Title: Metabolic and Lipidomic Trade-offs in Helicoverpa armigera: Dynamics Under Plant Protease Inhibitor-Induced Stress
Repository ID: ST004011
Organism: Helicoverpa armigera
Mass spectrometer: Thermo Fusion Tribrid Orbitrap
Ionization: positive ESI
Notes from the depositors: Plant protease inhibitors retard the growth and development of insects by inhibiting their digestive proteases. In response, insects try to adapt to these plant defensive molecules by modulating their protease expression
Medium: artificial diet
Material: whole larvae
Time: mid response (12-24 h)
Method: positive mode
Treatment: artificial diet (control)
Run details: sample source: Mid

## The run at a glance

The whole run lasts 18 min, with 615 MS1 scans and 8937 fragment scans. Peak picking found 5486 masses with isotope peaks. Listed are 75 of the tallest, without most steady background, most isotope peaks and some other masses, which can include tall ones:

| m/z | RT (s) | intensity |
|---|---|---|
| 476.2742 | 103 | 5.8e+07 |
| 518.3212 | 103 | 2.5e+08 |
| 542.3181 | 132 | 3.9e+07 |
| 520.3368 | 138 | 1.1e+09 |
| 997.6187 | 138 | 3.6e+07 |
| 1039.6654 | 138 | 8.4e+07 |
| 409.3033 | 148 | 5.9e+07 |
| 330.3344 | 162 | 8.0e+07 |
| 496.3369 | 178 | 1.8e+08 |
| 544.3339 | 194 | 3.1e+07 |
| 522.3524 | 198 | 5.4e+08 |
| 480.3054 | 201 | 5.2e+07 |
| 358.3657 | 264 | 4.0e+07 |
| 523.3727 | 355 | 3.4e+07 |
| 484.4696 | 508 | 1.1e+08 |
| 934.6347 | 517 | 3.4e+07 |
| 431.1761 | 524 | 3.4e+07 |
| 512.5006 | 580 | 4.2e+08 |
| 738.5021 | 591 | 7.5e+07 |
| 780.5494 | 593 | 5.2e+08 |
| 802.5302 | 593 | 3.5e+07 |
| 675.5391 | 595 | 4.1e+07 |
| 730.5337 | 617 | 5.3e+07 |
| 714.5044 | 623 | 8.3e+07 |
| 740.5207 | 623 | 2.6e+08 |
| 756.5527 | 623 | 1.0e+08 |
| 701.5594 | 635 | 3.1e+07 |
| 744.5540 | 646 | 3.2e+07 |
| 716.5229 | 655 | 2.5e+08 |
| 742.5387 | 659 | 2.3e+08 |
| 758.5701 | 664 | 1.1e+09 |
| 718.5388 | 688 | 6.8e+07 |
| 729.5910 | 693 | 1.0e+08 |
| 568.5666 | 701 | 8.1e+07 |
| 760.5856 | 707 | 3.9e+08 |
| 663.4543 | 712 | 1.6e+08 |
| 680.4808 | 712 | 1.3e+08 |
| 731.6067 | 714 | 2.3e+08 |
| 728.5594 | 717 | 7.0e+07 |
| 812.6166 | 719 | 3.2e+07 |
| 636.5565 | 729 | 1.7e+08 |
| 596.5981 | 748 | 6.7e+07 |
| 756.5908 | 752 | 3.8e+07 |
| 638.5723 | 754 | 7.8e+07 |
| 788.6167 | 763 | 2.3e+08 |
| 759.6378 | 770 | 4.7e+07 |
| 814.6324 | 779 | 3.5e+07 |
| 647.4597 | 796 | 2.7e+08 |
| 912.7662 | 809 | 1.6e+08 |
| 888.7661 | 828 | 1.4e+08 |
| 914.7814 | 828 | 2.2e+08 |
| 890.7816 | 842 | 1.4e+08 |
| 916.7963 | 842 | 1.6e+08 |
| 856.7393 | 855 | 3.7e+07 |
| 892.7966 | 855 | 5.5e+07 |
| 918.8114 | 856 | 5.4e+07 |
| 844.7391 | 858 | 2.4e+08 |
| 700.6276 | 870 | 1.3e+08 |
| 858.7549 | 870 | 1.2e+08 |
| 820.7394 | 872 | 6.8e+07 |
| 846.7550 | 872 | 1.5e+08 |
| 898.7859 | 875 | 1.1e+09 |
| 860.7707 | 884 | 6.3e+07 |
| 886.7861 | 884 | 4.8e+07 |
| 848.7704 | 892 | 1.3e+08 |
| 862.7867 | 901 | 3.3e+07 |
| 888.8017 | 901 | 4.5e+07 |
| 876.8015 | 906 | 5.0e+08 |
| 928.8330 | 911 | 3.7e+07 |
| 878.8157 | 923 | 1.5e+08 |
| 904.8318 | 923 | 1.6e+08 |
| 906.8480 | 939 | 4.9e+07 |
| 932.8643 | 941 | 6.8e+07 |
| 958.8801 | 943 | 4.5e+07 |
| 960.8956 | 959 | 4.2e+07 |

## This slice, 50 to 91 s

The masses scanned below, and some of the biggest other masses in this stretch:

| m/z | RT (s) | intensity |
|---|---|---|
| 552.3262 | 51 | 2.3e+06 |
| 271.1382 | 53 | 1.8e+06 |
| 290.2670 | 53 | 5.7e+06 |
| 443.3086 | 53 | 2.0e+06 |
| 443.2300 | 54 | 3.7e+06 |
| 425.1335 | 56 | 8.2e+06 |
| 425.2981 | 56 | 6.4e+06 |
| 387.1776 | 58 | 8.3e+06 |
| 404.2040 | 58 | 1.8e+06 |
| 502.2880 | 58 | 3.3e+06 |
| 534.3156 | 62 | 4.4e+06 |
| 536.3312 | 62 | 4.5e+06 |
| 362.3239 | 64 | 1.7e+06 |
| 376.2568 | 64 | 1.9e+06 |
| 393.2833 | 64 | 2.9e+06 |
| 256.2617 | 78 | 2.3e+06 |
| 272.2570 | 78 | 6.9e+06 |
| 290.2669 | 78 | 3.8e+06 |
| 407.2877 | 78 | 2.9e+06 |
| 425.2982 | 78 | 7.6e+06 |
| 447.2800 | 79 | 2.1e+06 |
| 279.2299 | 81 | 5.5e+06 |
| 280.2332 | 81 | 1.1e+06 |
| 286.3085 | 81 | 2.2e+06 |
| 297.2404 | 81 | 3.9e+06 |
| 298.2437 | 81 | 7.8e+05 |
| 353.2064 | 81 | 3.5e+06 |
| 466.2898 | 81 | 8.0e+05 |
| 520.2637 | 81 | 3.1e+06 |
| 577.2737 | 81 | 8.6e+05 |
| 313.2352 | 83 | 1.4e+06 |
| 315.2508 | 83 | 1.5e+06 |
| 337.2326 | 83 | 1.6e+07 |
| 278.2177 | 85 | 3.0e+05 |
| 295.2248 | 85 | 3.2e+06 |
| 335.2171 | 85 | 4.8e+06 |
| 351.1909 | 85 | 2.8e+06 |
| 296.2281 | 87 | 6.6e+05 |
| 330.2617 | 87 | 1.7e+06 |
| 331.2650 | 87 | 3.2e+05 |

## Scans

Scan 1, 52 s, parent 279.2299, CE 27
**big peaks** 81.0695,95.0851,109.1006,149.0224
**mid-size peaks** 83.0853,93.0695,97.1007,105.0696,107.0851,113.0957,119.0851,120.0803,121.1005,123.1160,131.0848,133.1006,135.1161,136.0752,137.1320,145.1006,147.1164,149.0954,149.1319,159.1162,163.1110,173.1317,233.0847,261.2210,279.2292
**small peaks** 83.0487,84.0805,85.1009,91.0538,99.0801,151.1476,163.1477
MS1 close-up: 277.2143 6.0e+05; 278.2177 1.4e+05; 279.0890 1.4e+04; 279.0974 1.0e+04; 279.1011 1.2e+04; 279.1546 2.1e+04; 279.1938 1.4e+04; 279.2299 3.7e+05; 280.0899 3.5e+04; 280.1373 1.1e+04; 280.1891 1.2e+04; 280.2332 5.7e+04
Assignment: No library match. No formula scored well. Small ions: 163.1477 C12H19+, 151.1476 C11H19+, 149.1319 C11H17+, 147.1164 C11H15+, 137.1320 C10H17+, 135.1161 C10H15+, 133.1006 C10H13+, 123.1160 C9H15+, 121.1005 C9H13+, 119.0851 C9H11+, 109.1006 C8H13+, 107.0851 C8H11+, 105.0696 C8H9+, 97.1007 C7H13+, 95.0851 C7H11+, 93.0695 C7H9+, 91.0538 C7H7+, 85.1009 C6H13+, 83.0853 C6H11+, 81.0695 C6H9+.

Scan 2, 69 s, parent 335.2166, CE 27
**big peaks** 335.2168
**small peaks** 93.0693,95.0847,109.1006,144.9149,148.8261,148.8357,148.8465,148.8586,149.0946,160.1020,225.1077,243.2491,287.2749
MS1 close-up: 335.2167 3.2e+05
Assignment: Best ion formula, uncertain: C18H32NaO4+. A better scan would help confirm this.

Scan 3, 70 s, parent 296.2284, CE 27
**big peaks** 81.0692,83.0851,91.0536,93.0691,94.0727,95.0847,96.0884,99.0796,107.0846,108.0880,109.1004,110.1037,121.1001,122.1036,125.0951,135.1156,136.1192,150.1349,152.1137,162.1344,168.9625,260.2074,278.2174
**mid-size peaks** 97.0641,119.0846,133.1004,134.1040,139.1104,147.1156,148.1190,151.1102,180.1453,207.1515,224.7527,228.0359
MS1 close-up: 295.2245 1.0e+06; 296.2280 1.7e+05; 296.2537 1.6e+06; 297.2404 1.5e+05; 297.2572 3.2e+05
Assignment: Best ion formula, uncertain: C18H31O3+. What was isolated is the M+1 isotope of that ion. The spectrum may be mixed.

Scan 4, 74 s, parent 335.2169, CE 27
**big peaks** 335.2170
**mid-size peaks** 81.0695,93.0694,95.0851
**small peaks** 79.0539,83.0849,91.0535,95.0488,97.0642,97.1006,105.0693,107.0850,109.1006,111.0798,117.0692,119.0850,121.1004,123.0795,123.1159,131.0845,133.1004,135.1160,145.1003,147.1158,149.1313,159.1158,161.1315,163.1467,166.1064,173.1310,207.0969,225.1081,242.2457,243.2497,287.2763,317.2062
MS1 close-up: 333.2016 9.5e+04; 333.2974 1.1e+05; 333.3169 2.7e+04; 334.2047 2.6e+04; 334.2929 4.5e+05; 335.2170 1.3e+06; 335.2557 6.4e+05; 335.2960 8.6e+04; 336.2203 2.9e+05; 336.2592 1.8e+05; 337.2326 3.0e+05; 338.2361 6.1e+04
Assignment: Likely formula C18H32O4 ([M+Na]+, ion C18H32NaO4+).
Peak assignments: 335.2170: C18H32NaO4+ precursor; 317.2062: C18H30NaO3+ loss of H2O; 225.1081: C10H18NaO4+; 207.0969: C10H16NaO3+; 173.1310: C13H17+; 163.1467: C12H19+; 161.1315: C12H17+; 159.1158: C12H15+; 149.1313: C11H17+; 147.1158: C11H15+; 145.1003: C11H13+; 135.1160: C10H15+; 133.1004: C10H13+; 131.0845: C10H11+; 123.1159: C9H15+; 123.0795: C8H11O+; 121.1004: C9H13+; 119.0850: C9H11+; 117.0692: C9H9+; 111.0798: C7H11O+; 109.1006: C8H13+; 107.0850: C8H11+; 105.0693: C8H9+; 97.1006: C7H13+; 97.0642: C6H9O+; 95.0851: C7H11+; 95.0488: C6H7O+; 93.0694: C7H9+; 91.0535: C7H7+; 83.0849: C6H11+; 81.0695: C6H9+; 79.0539: C6H7+

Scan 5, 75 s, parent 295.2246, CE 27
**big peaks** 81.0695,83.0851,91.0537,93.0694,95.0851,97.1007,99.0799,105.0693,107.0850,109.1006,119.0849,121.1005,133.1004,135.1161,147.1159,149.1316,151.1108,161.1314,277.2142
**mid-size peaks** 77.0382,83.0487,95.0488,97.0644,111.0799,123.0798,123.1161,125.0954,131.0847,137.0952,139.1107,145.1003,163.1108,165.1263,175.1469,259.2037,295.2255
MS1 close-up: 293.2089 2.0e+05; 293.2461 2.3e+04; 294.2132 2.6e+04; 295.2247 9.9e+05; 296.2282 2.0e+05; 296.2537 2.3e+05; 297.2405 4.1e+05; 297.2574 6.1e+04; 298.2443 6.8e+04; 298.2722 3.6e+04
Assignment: Ion formula C16H32NaO3+; adduct and structure open. This ion alone may not settle the call.
Peak assignments: 295.2255: C16H32NaO3+ precursor; 277.2142: C16H30NaO2+ loss of H2O; 175.1469: C13H19+; 161.1314: C12H17+; 151.1108: C10H15O+; 149.1316: C11H17+; 147.1159: C11H15+; 139.1107: C9H15O+; 137.0952: C9H13O+; 135.1161: C10H15+; 133.1004: C10H13+; 125.0954: C8H13O+; 123.1161: C9H15+; 123.0798: C8H11O+; 121.1005: C9H13+; 119.0849: C9H11+; 111.0799: C7H11O+; 109.1006: C8H13+; 107.0850: C8H11+; 105.0693: C8H9+; 99.0799: C6H11O+; 97.1007: C7H13+; 97.0644: C6H9O+; 95.0851: C7H11+; 95.0488: C6H7O+; 93.0694: C7H9+; 91.0537: C7H7+; 83.0851: C6H11+; 83.0487: C5H7O+; 81.0695: C6H9+; 77.0382: C6H5+

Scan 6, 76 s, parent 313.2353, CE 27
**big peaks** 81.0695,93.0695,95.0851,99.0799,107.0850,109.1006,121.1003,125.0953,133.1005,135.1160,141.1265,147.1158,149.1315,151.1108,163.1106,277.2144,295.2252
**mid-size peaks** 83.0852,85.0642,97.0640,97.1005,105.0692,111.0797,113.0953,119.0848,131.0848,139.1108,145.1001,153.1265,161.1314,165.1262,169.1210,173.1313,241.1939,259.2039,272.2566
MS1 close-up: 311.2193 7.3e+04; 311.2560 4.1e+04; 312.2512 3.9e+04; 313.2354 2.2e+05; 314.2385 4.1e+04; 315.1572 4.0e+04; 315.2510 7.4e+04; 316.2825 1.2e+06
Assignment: Comes out with scan 4, and the two masses fit one molecule, C18H32O4, as [M+Na]+ there and [M+H]+ here. That would make the ion C18H33O4+.
Peak assignments: 295.2252: C18H31O3+ loss of H2O; 277.2144: C18H29O2+ loss of 2 H2O; 259.2039: C18H27O+ loss of 3 H2O; 241.1939: C18H25+; 169.1210: C10H17O2+; 165.1262: C11H17O+; 163.1106: C11H15O+; 161.1314: C12H17+; 153.1265: C10H17O+; 151.1108: C10H15O+; 149.1315: C11H17+; 147.1158: C11H15+; 145.1001: C11H13+; 141.1265: C9H17O+; 139.1108: C9H15O+; 135.1160: C10H15+; 133.1005: C10H13+; 131.0848: C10H11+; 125.0953: C8H13O+; 121.1003: C9H13+; 119.0848: C9H11+; 113.0953: C7H13O+; 111.0797: C7H11O+; 109.1006: C8H13+; 107.0850: C8H11+; 105.0692: C8H9+; 99.0799: C6H11O+; 97.1005: C7H13+; 97.0640: C6H9O+; 95.0851: C7H11+; 93.0695: C7H9+; 85.0642: C5H9O+; 83.0852: C6H11+; 81.0695: C6H9+

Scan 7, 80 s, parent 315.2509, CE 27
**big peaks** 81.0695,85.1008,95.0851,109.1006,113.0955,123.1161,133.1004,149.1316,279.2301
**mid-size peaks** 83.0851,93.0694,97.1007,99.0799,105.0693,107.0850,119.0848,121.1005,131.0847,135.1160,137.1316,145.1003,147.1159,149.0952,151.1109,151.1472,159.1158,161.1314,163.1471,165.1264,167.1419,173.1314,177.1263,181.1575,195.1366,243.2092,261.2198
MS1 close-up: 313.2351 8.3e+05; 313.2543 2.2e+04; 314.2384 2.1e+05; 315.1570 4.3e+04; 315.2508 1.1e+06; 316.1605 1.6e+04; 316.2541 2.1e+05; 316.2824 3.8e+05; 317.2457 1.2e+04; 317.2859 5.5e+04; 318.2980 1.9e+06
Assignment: Likely formula C18H34O4 ([M+H]+, ion C18H35O4+).
Peak assignments: 279.2301: C18H31O2+ loss of 2 H2O; 261.2198: C18H29O+ loss of 3 H2O; 243.2092: C18H27+; 181.1575: C12H21O+; 173.1314: C13H17+; 167.1419: C11H19O+; 165.1264: C11H17O+; 163.1471: C12H19+; 161.1314: C12H17+; 159.1158: C12H15+; 151.1472: C11H19+; 151.1109: C10H15O+; 149.1316: C11H17+; 149.0952: C10H13O+; 147.1159: C11H15+; 145.1003: C11H13+; 137.1316: C10H17+; 135.1160: C10H15+; 133.1004: C10H13+; 131.0847: C10H11+; 123.1161: C9H15+; 121.1005: C9H13+; 119.0848: C9H11+; 113.0955: C7H13O+; 109.1006: C8H13+; 107.0850: C8H11+; 105.0693: C8H9+; 99.0799: C6H11O+; 97.1007: C7H13+; 95.0851: C7H11+; 93.0694: C7H9+; 85.1008: C6H13+; 83.0851: C6H11+; 81.0695: C6H9+
Ranked candidates for C18H34O4 [M+H]+: 18-hydroxy-(9,10)-epoxy-octadecanoate, O=C(O)CCCCCCCC1OC1CCCCCCCCO, p=10%; other, p=90%

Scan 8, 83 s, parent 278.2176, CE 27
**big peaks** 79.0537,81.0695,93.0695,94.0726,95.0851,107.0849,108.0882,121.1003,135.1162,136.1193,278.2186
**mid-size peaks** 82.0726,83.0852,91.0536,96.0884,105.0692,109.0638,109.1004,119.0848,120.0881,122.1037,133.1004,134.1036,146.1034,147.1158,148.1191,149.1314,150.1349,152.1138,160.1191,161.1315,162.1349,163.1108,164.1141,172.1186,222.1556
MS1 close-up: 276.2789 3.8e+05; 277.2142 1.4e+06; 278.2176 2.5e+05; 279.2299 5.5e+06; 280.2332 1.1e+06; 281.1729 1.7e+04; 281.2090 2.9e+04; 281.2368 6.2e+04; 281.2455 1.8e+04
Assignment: Best ion formula, uncertain: C18H29O2+. What was isolated is the M+1 isotope of that ion.

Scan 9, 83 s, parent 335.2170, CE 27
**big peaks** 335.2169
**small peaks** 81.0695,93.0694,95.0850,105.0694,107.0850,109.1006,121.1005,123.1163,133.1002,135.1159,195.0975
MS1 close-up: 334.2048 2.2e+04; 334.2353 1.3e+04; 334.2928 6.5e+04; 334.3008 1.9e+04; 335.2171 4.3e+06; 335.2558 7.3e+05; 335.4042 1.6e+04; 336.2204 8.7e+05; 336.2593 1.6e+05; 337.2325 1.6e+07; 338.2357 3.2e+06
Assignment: Best ion formula, uncertain: C18H32NaO4+.
Peak assignments: 335.2169: C18H32NaO4+ precursor; 195.0975: C9H16NaO3+; 135.1159: C10H15+; 133.1002: C10H13+; 123.1163: C9H15+; 121.1005: C9H13+; 109.1006: C8H13+; 107.0850: C8H11+; 105.0694: C8H9+; 95.0850: C7H11+; 93.0694: C7H9+; 81.0695: C6H9+

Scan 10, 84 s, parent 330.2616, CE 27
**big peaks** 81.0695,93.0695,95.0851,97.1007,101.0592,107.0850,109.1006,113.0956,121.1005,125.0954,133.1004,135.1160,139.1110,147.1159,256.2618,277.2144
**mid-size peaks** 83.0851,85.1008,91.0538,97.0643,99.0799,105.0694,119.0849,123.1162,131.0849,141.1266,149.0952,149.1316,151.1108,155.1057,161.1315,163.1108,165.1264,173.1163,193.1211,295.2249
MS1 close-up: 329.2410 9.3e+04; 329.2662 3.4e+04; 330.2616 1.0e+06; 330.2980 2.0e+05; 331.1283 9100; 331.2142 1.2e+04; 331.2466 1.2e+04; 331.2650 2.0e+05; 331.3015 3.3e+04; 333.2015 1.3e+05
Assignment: Comes out with scan 4, and together they fit one molecule, C18H32O4, as [M+Na]+ there and [M+NH4]+ here. The ion is then C18H36NO4+.
Peak assignments: 295.2249: C18H31O3+ loss of H2O + NH3; 277.2144: C18H29O2+ loss of 2 H2O + NH3; 256.2618: C16H34NO+ loss of C2H2O3; 173.1163: C9H17O3+; 165.1264: C11H17O+; 163.1108: C11H15O+; 161.1315: C12H17+; 155.1057: C9H15O2+; 151.1108: C10H15O+; 149.1316: C11H17+; 149.0952: C10H13O+; 147.1159: C11H15+; 141.1266: C9H17O+; 139.1110: C9H15O+; 135.1160: C10H15+; 133.1004: C10H13+; 131.0849: C10H11+; 125.0954: C8H13O+; 123.1162: C9H15+; 121.1005: C9H13+; 119.0849: C9H11+; 113.0956: C7H13O+; 109.1006: C8H13+; 107.0850: C8H11+; 105.0694: C8H9+; 101.0592: C5H9O2+; 99.0799: C6H11O+; 97.1007: C7H13+; 97.0643: C6H9O+; 95.0851: C7H11+; 93.0695: C7H9+; 91.0538: C7H7+; 85.1008: C6H13+; 83.0851: C6H11+; 81.0695: C6H9+

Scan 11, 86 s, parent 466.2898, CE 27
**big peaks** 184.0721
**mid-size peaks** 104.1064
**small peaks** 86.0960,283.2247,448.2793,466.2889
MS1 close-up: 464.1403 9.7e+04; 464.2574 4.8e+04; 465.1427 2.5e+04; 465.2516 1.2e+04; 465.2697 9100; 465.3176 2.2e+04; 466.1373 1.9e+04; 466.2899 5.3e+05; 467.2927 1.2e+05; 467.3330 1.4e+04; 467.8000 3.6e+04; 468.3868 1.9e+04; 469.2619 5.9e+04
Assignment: Likely formula C22H44NO7P ([M+H]+, ion C22H45NO7P+). Likely class: Glycerophospholipids.
Peak assignments: 466.2889: C22H45NO7P+ precursor; 184.0721: C5H15NO4P+; 104.1064: C5H14NO+

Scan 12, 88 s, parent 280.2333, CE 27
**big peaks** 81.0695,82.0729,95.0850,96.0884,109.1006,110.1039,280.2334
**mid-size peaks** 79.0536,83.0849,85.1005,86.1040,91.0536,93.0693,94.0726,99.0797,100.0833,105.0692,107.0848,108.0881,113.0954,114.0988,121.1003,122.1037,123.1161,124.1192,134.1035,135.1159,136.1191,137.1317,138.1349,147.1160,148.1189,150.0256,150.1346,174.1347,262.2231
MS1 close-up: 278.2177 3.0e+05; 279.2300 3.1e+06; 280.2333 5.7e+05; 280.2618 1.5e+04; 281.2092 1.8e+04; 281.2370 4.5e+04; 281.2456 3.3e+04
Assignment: Best ion formula, uncertain: C18H31O2+. What was isolated is the M+1 isotope of that ion.

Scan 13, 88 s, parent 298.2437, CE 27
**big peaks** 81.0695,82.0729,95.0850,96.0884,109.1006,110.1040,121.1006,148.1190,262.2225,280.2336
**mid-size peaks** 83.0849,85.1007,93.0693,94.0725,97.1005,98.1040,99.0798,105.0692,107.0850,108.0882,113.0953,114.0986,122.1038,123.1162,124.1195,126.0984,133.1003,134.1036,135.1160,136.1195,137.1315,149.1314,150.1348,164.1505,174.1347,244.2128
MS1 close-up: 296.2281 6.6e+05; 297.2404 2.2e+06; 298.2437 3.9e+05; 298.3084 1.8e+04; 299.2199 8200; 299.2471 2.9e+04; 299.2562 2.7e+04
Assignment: Best ion formula, uncertain: C18H33O3+. What was isolated is the M+1 isotope of that ion.

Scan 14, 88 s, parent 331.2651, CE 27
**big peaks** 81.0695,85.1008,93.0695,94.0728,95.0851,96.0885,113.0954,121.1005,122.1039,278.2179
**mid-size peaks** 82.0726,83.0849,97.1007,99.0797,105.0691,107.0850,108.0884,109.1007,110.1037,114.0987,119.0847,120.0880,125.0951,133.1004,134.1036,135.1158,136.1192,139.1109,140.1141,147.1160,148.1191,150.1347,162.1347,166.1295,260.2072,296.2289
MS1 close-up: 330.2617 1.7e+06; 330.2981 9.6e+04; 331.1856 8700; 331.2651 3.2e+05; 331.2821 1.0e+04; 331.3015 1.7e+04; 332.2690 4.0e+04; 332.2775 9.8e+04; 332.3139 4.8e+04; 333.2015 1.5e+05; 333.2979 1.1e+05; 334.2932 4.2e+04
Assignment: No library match. No formula scored well. Small ions: 121.1005 C9H13+, 119.0847 C9H11+, 109.1007 C8H13+, 107.0850 C8H11+, 105.0691 C8H9+, 97.1007 C7H13+, 95.0851 C7H11+, 93.0695 C7H9+, 85.1008 C6H13+, 83.0849 C6H11+, 81.0695 C6H9+.

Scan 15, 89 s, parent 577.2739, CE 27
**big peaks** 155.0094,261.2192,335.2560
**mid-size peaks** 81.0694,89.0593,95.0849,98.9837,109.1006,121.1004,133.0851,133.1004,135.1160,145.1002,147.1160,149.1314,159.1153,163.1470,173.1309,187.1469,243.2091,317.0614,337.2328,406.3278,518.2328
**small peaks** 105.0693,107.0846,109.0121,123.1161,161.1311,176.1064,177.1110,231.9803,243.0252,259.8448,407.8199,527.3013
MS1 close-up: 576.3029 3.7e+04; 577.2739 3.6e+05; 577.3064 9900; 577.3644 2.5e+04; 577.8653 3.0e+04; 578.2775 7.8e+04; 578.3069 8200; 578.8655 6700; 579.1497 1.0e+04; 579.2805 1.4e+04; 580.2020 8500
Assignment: Best ion formula, uncertain: C27H46O11P+.
Peak assignments: 335.2560: C21H35O3+; 261.2192: C18H29O+; 243.2091: C18H27+; 243.0252: C6H12O8P+; 187.1469: C14H19+; 177.1110: C8H17O4+; 173.1309: C13H17+; 163.1470: C12H19+; 161.1311: C12H17+; 159.1153: C12H15+; 155.0094: C3H8O5P+; 149.1314: C11H17+; 147.1160: C11H15+; 145.1002: C11H13+; 135.1160: C10H15+; 133.1004: C10H13+; 133.0851: C6H13O3+; 123.1161: C9H15+; 121.1004: C9H13+; 109.1006: C8H13+; 109.0121: C2H5O5+; 107.0846: C8H11+; 105.0693: C8H9+; 98.9837: H4O4P+; 95.0849: C7H11+; 89.0593: C4H9O2+; 81.0694: C6H9+

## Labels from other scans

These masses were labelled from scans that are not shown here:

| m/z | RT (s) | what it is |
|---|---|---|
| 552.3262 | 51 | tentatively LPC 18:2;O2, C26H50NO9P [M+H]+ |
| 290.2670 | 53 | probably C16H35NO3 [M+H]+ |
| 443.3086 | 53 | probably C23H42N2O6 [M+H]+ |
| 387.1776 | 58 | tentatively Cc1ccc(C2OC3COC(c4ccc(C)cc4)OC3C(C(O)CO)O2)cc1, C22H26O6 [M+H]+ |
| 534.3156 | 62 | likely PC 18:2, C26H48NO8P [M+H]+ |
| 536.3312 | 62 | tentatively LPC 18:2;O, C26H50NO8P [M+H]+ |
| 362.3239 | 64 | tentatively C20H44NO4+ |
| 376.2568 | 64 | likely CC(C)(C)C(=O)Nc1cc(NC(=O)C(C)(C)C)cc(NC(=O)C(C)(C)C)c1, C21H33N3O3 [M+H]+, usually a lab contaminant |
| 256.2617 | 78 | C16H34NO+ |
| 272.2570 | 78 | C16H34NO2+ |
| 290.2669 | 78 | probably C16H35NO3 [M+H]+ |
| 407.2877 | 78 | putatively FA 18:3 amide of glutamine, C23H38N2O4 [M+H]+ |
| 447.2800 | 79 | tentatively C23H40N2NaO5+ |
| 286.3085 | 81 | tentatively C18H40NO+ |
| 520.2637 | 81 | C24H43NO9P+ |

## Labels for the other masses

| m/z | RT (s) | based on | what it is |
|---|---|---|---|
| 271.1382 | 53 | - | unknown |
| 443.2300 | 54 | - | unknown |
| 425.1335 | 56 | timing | probably [M+K]+ of the molecule that gives 387.1776 (C22H26O6) |
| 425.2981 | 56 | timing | probably [M+H-H2O]+ of the molecule that gives 443.3086 (C23H42N2O6) |
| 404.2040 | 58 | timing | probably [M+NH4]+ of the molecule that gives 387.1776 (C22H26O6) |
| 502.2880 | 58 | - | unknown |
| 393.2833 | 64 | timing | probably [M+NH4]+ of the molecule that gives 376.2568 (C21H33N3O3), usually a lab contaminant |
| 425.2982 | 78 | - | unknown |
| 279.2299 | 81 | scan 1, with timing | probably [M+H-2H2O]+ of the molecule that gives 315.2508 (C18H34O4) |
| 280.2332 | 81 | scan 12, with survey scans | probably an isotope peak of 279.2299 |
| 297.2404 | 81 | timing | probably [M+H-H2O]+ of the molecule that gives 315.2508 (C18H34O4) |
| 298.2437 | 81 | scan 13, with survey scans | probably an isotope peak of 297.2404 |
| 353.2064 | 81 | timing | probably [M+K]+ of the molecule that gives 315.2508 (C18H34O4) |
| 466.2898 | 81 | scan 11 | probably C22H44NO7P [M+H]+ |
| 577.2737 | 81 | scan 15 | tentatively C27H46O11P+ |
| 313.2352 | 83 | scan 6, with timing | probably [M+H]+ of the molecule that gives 335.2171 (C18H32O4) |
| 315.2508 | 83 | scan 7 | probably C18H34O4 [M+H]+ |
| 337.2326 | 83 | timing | probably [M+Na]+ of the molecule that gives 315.2508 (C18H34O4) |
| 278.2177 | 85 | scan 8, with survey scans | probably an isotope peak of 277.2142 |
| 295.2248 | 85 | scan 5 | probably C16H32NaO3+ |
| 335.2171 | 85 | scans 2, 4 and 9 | probably C18H32O4 [M+Na]+ |
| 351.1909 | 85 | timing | probably [M+K]+ of the molecule that gives 335.2171 (C18H32O4) |
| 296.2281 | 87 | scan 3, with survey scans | probably an isotope peak of 295.2248 |
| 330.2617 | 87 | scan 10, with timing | probably [M+NH4]+ of the molecule that gives 335.2171 (C18H32O4) |
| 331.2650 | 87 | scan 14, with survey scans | probably an isotope peak of 330.2617 |

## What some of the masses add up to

- At 53 s, 2 masses probably come from one molecule, C23H42N2O6: 443.3086 [M+H]+ and 425.2981 [M+H-H2O]+.
- At 58 s, 3 masses probably come from one molecule, tentatively Cc1ccc(C2OC3COC(c4ccc(C)cc4)OC3C(C(O)CO)O2)cc1 (C22H26O6): 387.1776 [M+H]+, 404.2040 [M+NH4]+ and 425.1335 [M+K]+.
- At 64 s, 2 masses probably come from one molecule, likely CC(C)(C)C(=O)Nc1cc(NC(=O)C(C)(C)C)cc(NC(=O)C(C)(C)C)c1 (C21H33N3O3), usually a lab contaminant: 376.2568 [M+H]+ and 393.2833 [M+NH4]+.
- At 83 s, 5 masses probably come from one molecule, C18H34O4: 315.2508 [M+H]+, 337.2326 [M+Na]+, 353.2064 [M+K]+, 297.2404 [M+H-H2O]+ and 279.2299 [M+H-2H2O]+.
- At 85 s, 4 masses probably come from one molecule, C18H32O4: 335.2171 [M+Na]+, 313.2352 [M+H]+, 330.2617 [M+NH4]+ and 351.1909 [M+K]+.